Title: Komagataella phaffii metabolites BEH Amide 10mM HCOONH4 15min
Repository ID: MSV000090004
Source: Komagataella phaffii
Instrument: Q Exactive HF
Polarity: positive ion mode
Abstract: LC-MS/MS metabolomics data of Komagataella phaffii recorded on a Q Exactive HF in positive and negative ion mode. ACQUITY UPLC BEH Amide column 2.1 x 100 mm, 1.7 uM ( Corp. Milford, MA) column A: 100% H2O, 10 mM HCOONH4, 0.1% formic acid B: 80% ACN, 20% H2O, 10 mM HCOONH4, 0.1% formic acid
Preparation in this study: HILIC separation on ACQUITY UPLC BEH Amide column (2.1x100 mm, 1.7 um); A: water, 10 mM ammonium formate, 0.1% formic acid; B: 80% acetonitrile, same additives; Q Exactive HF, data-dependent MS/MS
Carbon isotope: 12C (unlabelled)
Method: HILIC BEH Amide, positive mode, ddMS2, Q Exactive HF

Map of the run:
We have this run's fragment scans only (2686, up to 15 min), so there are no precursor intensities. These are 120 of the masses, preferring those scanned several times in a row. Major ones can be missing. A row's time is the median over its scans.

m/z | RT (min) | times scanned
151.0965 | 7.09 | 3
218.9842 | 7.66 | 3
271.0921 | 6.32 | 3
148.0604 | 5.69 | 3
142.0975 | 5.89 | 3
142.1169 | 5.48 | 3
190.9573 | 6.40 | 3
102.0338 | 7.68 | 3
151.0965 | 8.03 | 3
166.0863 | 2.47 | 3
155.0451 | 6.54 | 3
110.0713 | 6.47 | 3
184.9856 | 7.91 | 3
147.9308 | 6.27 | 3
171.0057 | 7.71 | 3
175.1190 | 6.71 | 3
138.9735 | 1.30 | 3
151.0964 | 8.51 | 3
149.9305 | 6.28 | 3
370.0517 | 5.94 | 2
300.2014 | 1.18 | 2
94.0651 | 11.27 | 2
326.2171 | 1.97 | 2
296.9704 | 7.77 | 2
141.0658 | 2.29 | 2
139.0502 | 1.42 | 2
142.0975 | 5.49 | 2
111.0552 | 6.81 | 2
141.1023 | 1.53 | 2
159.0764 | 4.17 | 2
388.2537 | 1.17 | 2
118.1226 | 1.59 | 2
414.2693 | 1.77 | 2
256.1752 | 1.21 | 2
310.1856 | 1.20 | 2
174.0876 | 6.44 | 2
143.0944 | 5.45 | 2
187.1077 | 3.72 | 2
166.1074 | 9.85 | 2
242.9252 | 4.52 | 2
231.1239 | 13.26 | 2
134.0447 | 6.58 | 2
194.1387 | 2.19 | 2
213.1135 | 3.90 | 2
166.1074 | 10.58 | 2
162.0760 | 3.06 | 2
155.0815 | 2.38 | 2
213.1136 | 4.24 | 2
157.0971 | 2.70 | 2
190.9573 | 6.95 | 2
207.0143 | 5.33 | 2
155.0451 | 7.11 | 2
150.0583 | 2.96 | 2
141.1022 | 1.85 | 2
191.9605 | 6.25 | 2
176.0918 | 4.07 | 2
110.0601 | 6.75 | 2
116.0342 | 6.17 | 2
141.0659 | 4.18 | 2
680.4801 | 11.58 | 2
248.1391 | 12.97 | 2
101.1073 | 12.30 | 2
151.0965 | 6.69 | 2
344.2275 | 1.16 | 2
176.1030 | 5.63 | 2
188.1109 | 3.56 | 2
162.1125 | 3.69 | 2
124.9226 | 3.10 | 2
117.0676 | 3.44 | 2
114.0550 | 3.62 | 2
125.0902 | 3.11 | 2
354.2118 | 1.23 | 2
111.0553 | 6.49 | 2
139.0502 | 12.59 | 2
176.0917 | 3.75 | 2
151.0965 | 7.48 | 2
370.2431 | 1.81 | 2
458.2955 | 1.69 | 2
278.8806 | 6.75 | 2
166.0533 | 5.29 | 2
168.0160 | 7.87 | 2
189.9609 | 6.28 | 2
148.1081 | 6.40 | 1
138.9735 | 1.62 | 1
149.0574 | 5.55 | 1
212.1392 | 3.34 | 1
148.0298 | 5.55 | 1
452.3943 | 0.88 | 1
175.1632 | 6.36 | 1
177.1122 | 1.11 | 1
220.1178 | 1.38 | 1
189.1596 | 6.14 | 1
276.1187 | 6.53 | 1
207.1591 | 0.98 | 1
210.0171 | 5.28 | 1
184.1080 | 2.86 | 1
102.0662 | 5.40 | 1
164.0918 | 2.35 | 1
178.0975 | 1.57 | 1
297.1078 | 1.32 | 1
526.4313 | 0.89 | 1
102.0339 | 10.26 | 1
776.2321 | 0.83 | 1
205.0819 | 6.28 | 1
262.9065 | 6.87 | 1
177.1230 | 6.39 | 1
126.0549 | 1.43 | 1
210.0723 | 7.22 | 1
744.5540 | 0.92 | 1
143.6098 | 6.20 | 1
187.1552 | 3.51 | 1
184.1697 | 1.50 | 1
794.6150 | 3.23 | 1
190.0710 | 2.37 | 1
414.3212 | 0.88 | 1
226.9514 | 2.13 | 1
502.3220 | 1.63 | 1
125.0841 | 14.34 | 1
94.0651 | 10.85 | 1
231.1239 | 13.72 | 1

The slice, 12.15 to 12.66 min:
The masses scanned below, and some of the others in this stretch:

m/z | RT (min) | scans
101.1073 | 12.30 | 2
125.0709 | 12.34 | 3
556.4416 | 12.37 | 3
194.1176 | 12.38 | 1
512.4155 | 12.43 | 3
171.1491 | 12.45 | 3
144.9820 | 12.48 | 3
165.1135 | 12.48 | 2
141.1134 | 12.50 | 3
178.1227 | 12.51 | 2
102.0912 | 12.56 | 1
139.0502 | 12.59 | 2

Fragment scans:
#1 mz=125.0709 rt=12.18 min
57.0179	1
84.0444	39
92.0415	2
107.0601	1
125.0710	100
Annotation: Ion formula C6H9N2O+; adduct and structure open.
Peaks: 84.0444 = C4H6NO+ (loss of C2H3N); 125.0710 = precursor

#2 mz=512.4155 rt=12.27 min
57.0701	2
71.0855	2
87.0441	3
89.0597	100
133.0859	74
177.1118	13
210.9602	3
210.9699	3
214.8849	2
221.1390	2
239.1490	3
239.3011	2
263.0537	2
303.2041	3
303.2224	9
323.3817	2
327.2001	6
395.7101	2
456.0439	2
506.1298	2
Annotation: C26H58NO8+; most likely C26H54O8 as [M+NH4]+. No structure assigned.
Peaks: 89.0597 = C4H9O2+; 133.0859 = C6H13O3+; 177.1118 = C8H17O4+

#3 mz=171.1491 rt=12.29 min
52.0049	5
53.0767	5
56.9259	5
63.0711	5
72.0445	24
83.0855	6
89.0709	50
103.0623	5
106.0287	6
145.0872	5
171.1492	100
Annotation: Tentatively 3-Cyclohexyl-1,1-dimethylurea, CN(C)C(=O)NC1CCCCC1 or a related isomer (C9H18N2O, [M+H]+).
Peaks: 72.0445 = C3H6NO+ (loss of C6H13N); 83.0855 = C6H11+ (loss of C3H8N2O); 89.0709 = C3H9N2O+ (loss of C6H10); 171.1492 = precursor
Chance of each structure for C9H18N2O [M+H]+: 3-Cyclohexyl-1,1-dimethylurea, CN(C)C(=O)NC1CCCCC1 32%; not listed 68%

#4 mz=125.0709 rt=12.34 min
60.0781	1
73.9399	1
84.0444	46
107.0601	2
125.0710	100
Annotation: Ion formula C6H9N2O+; adduct and structure open.
Peaks: 84.0444 = C4H6NO+ (loss of C2H3N); 125.0710 = precursor

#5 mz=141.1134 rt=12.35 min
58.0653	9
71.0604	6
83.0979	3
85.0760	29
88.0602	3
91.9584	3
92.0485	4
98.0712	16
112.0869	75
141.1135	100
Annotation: [M+H]+, C6H12N4, C1N2CN3CN1CN(C2)C3, Methenamine [level 2].
Peaks: 58.0653 = C3H8N+ (loss of C3H5N3); 71.0604 = C3H7N2+ (loss of C3H6N2); 85.0760 = C4H9N2+ (loss of C2H4N2); 98.0712 = C4H8N3+ (loss of C2H5N); 112.0869 = C5H10N3+ (loss of CH3N); 141.1135 = precursor

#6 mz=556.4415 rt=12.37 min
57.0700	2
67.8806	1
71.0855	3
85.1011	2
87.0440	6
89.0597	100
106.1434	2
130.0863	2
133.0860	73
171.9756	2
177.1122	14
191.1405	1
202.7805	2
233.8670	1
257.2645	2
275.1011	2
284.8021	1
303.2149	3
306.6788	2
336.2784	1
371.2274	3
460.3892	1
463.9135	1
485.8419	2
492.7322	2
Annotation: Tentatively Octaethylene glycol monododecyl ether, CCCCCCCCCCCCOCCOCCOCCOCCOCCOCCOCCOCCO or a related isomer (C28H58O9, [M+NH4]+).
Peaks: 87.0440 = C4H7O2+; 89.0597 = C4H9O2+; 133.0860 = C6H13O3+; 177.1122 = C8H17O4+
Chance of each structure for C28H58O9 [M+NH4]+: Octaethylene glycol monododecyl ether, CCCCCCCCCCCCOCCOCCOCCOCCOCCOCCOCCOCCO 41%; not listed 59%

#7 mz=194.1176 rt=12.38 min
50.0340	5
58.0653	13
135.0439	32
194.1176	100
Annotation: C11H16NO2+; most likely C11H15NO2 as [M+H]+. No structure assigned.
Peaks: 58.0653 = C3H8N+; 135.0439 = C8H7O2+ (loss of C3H9N); 194.1176 = precursor
Chance of each structure for C11H15NO2 [M+H]+: 1,3-Benzodioxolylbutanamine, CCC(N)Cc1ccc2c(c1)OCO2 27%; 3-[[ethyl(methyl)amino]methyl]benzoic acid, CCN(C)Cc1cccc(C(=O)O)c1 4%; not listed 69%

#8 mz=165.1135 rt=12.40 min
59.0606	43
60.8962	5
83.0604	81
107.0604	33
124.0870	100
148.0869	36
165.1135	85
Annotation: Ion formula C8H13N4+; adduct and structure open.
Peaks: 59.0606 = C2H7N2+; 83.0604 = C4H7N2+ (loss of C4H6N2); 107.0604 = C6H7N2+ (loss of C2H6N2); 124.0870 = C6H10N3+ (loss of C2H3N); 148.0869 = C8H10N3+ (loss of NH3); 165.1135 = precursor

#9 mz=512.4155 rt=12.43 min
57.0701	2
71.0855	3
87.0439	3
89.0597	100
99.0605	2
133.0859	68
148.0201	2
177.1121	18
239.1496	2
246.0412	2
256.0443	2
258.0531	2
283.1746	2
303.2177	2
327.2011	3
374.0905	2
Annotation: C26H58NO8+; most likely C26H54O8 as [M+NH4]+. No structure assigned.
Peaks: 89.0597 = C4H9O2+; 133.0859 = C6H13O3+; 177.1121 = C8H17O4+
Chance of each structure for C26H54O8 [M+NH4]+: Dodecylheptaglycol, CCCCCCCCCCCCOCCOCCOCCOCCOCCOCCOCCO 16%; CCCCCCCCCCC(C)OCCOCCOCCOCCOCCOCCOCCO (in silico) 4%; not listed 80%

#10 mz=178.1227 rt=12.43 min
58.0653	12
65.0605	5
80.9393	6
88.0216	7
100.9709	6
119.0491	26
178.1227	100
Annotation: Ion formula C11H16NO+; adduct and structure open.
Peaks: 58.0653 = C3H8N+; 119.0491 = C8H7O+ (loss of C3H9N); 178.1227 = precursor
Chance of each structure for C11H16NO [M]+: trimethyl(phenacyl)azanium, C[N+](C)(C)CC(=O)c1ccccc1 25%; (2-formylphenyl)methyl-trimethylazanium, C[N+](C)(C)Cc1ccccc1C=O 11%; trimethyl-(4-methylbenzoyl)azanium, Cc1ccc(C(=O)[N+](C)(C)C)cc1 5%; not listed 59%

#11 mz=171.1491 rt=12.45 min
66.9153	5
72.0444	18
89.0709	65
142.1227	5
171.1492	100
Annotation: C9H19N2O+; most likely C9H18N2O as [M+H]+. No structure assigned.
Peaks: 72.0444 = C3H6NO+ (loss of C6H13N); 89.0709 = C3H9N2O+ (loss of C6H10); 142.1227 = C8H16NO+ (loss of CH3N); 171.1492 = precursor
Chance of each structure for C9H18N2O [M+H]+: 3-Cyclohexyl-1,1-dimethylurea, CN(C)C(=O)NC1CCCCC1 40%; not listed 60%

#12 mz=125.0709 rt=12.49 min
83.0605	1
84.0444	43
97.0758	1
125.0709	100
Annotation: Ion formula C6H9N2O+; adduct and structure open.
Peaks: 84.0444 = C4H6NO+ (loss of C2H3N); 125.0709 = precursor

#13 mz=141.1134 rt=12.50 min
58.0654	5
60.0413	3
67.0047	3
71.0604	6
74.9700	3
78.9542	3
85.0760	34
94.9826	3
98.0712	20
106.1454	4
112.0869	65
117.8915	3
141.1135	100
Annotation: [M+H]+, C6H12N4, C1N2CN3CN1CN(C2)C3, Methenamine [level 2] Regioisomers cannot be ruled out by MS2.
Peaks: 58.0654 = C3H8N+ (loss of C3H5N3); 71.0604 = C3H7N2+ (loss of C3H6N2); 85.0760 = C4H9N2+ (loss of C2H4N2); 98.0712 = C4H8N3+ (loss of C2H5N); 112.0869 = C5H10N3+ (loss of CH3N); 141.1135 = precursor

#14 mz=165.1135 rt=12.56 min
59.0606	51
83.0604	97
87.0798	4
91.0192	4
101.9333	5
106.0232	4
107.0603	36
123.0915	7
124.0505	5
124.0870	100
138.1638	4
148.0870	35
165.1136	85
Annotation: Ion formula C8H13N4+; adduct and structure open.
Peaks: 59.0606 = C2H7N2+; 83.0604 = C4H7N2+ (loss of C4H6N2); 107.0603 = C6H7N2+ (loss of C2H6N2); 123.0915 = C7H11N2+ (loss of CH2N2); 124.0870 = C6H10N3+ (loss of C2H3N); 148.0870 = C8H10N3+ (loss of NH3); 165.1136 = precursor

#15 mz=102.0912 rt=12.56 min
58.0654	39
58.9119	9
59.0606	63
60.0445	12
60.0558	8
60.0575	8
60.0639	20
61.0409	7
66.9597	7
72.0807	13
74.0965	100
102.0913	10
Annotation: Ion formula C5H12NO+; adduct and structure open.
Peaks: 58.0654 = C3H8N+ (loss of C2H4O); 60.0445 = C2H6NO+ (loss of C3H6); 72.0807 = C4H10N+ (loss of CH2O); 74.0965 = C4H12N+ (loss of CO); 102.0913 = precursor

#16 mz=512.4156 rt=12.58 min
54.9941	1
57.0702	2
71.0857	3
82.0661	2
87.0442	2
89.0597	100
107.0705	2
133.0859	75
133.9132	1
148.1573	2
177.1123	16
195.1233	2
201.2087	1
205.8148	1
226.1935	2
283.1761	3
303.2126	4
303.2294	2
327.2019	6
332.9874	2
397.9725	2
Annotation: C26H58NO8+; most likely C26H54O8 as [M+NH4]+. No structure assigned. Likely class: Organooxygen compounds.
Peaks: 89.0597 = C4H9O2+; 133.0859 = C6H13O3+; 177.1123 = C8H17O4+; 327.2019 = C14H31O8+
Chance of each structure for C26H54O8 [M+NH4]+: Dodecylheptaglycol, CCCCCCCCCCCCOCCOCCOCCOCCOCCOCCOCCO 16%; CCCCCCCCCCC(C)OCCOCCOCCOCCOCCOCCOCCO (in silico) 4%; not listed 80%

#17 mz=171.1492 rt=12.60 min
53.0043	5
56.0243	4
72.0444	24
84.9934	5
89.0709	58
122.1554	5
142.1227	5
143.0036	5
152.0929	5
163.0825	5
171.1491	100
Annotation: C9H19N2O+; most likely C9H18N2O as [M+H]+. No structure assigned.
Peaks: 72.0444 = C3H6NO+ (loss of C6H13N); 89.0709 = C3H9N2O+ (loss of C6H10); 142.1227 = C8H16NO+ (loss of CH3N); 171.1491 = precursor
Chance of each structure for C9H18N2O [M+H]+: 3-Cyclohexyl-1,1-dimethylurea, CN(C)C(=O)NC1CCCCC1 12%; N-ethyl-4,4,6-trimethyl-1,3-oxazinan-2-imine, CCN=C1NC(C)(C)CC(C)O1 4%; not listed 84%

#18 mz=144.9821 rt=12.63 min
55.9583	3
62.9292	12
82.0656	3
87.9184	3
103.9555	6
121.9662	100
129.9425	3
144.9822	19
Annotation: Reads as inorganic or metal-containing ion.

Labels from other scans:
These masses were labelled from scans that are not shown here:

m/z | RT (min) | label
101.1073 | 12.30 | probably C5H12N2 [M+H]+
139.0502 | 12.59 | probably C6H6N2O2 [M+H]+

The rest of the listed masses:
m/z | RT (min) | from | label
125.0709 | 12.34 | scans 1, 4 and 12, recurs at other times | C6H9N2O+ (perhaps background, or a peak's tail)
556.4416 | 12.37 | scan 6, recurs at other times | tentatively Octaethylene glycol monododecyl ether or an isomer, C28H58O9 [M+NH4]+, usually a lab contaminant (perhaps background, or a peak's tail)
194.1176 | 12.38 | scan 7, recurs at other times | probably C11H15NO2 [M+H]+ (perhaps background, or a peak's tail)
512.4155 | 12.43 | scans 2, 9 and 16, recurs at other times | probably C26H54O8 [M+NH4]+ (perhaps background, or a peak's tail)
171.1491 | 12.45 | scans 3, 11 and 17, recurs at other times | tentatively 3-Cyclohexyl-1,1-dimethylurea or an isomer, C9H18N2O [M+H]+ (perhaps background, or a peak's tail)
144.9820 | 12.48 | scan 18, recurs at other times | probably an inorganic or metal-containing ion (perhaps background, or a peak's tail)
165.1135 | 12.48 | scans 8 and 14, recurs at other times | C8H13N4+ (perhaps background, or a peak's tail)
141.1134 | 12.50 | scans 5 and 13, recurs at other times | putatively Methenamine, C6H12N4 [M+H]+, usually a lab contaminant (perhaps background, or a peak's tail)
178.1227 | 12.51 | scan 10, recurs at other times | C11H16NO+ (perhaps background, or a peak's tail)
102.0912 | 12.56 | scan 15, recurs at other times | C5H12NO+ (perhaps background, or a peak's tail)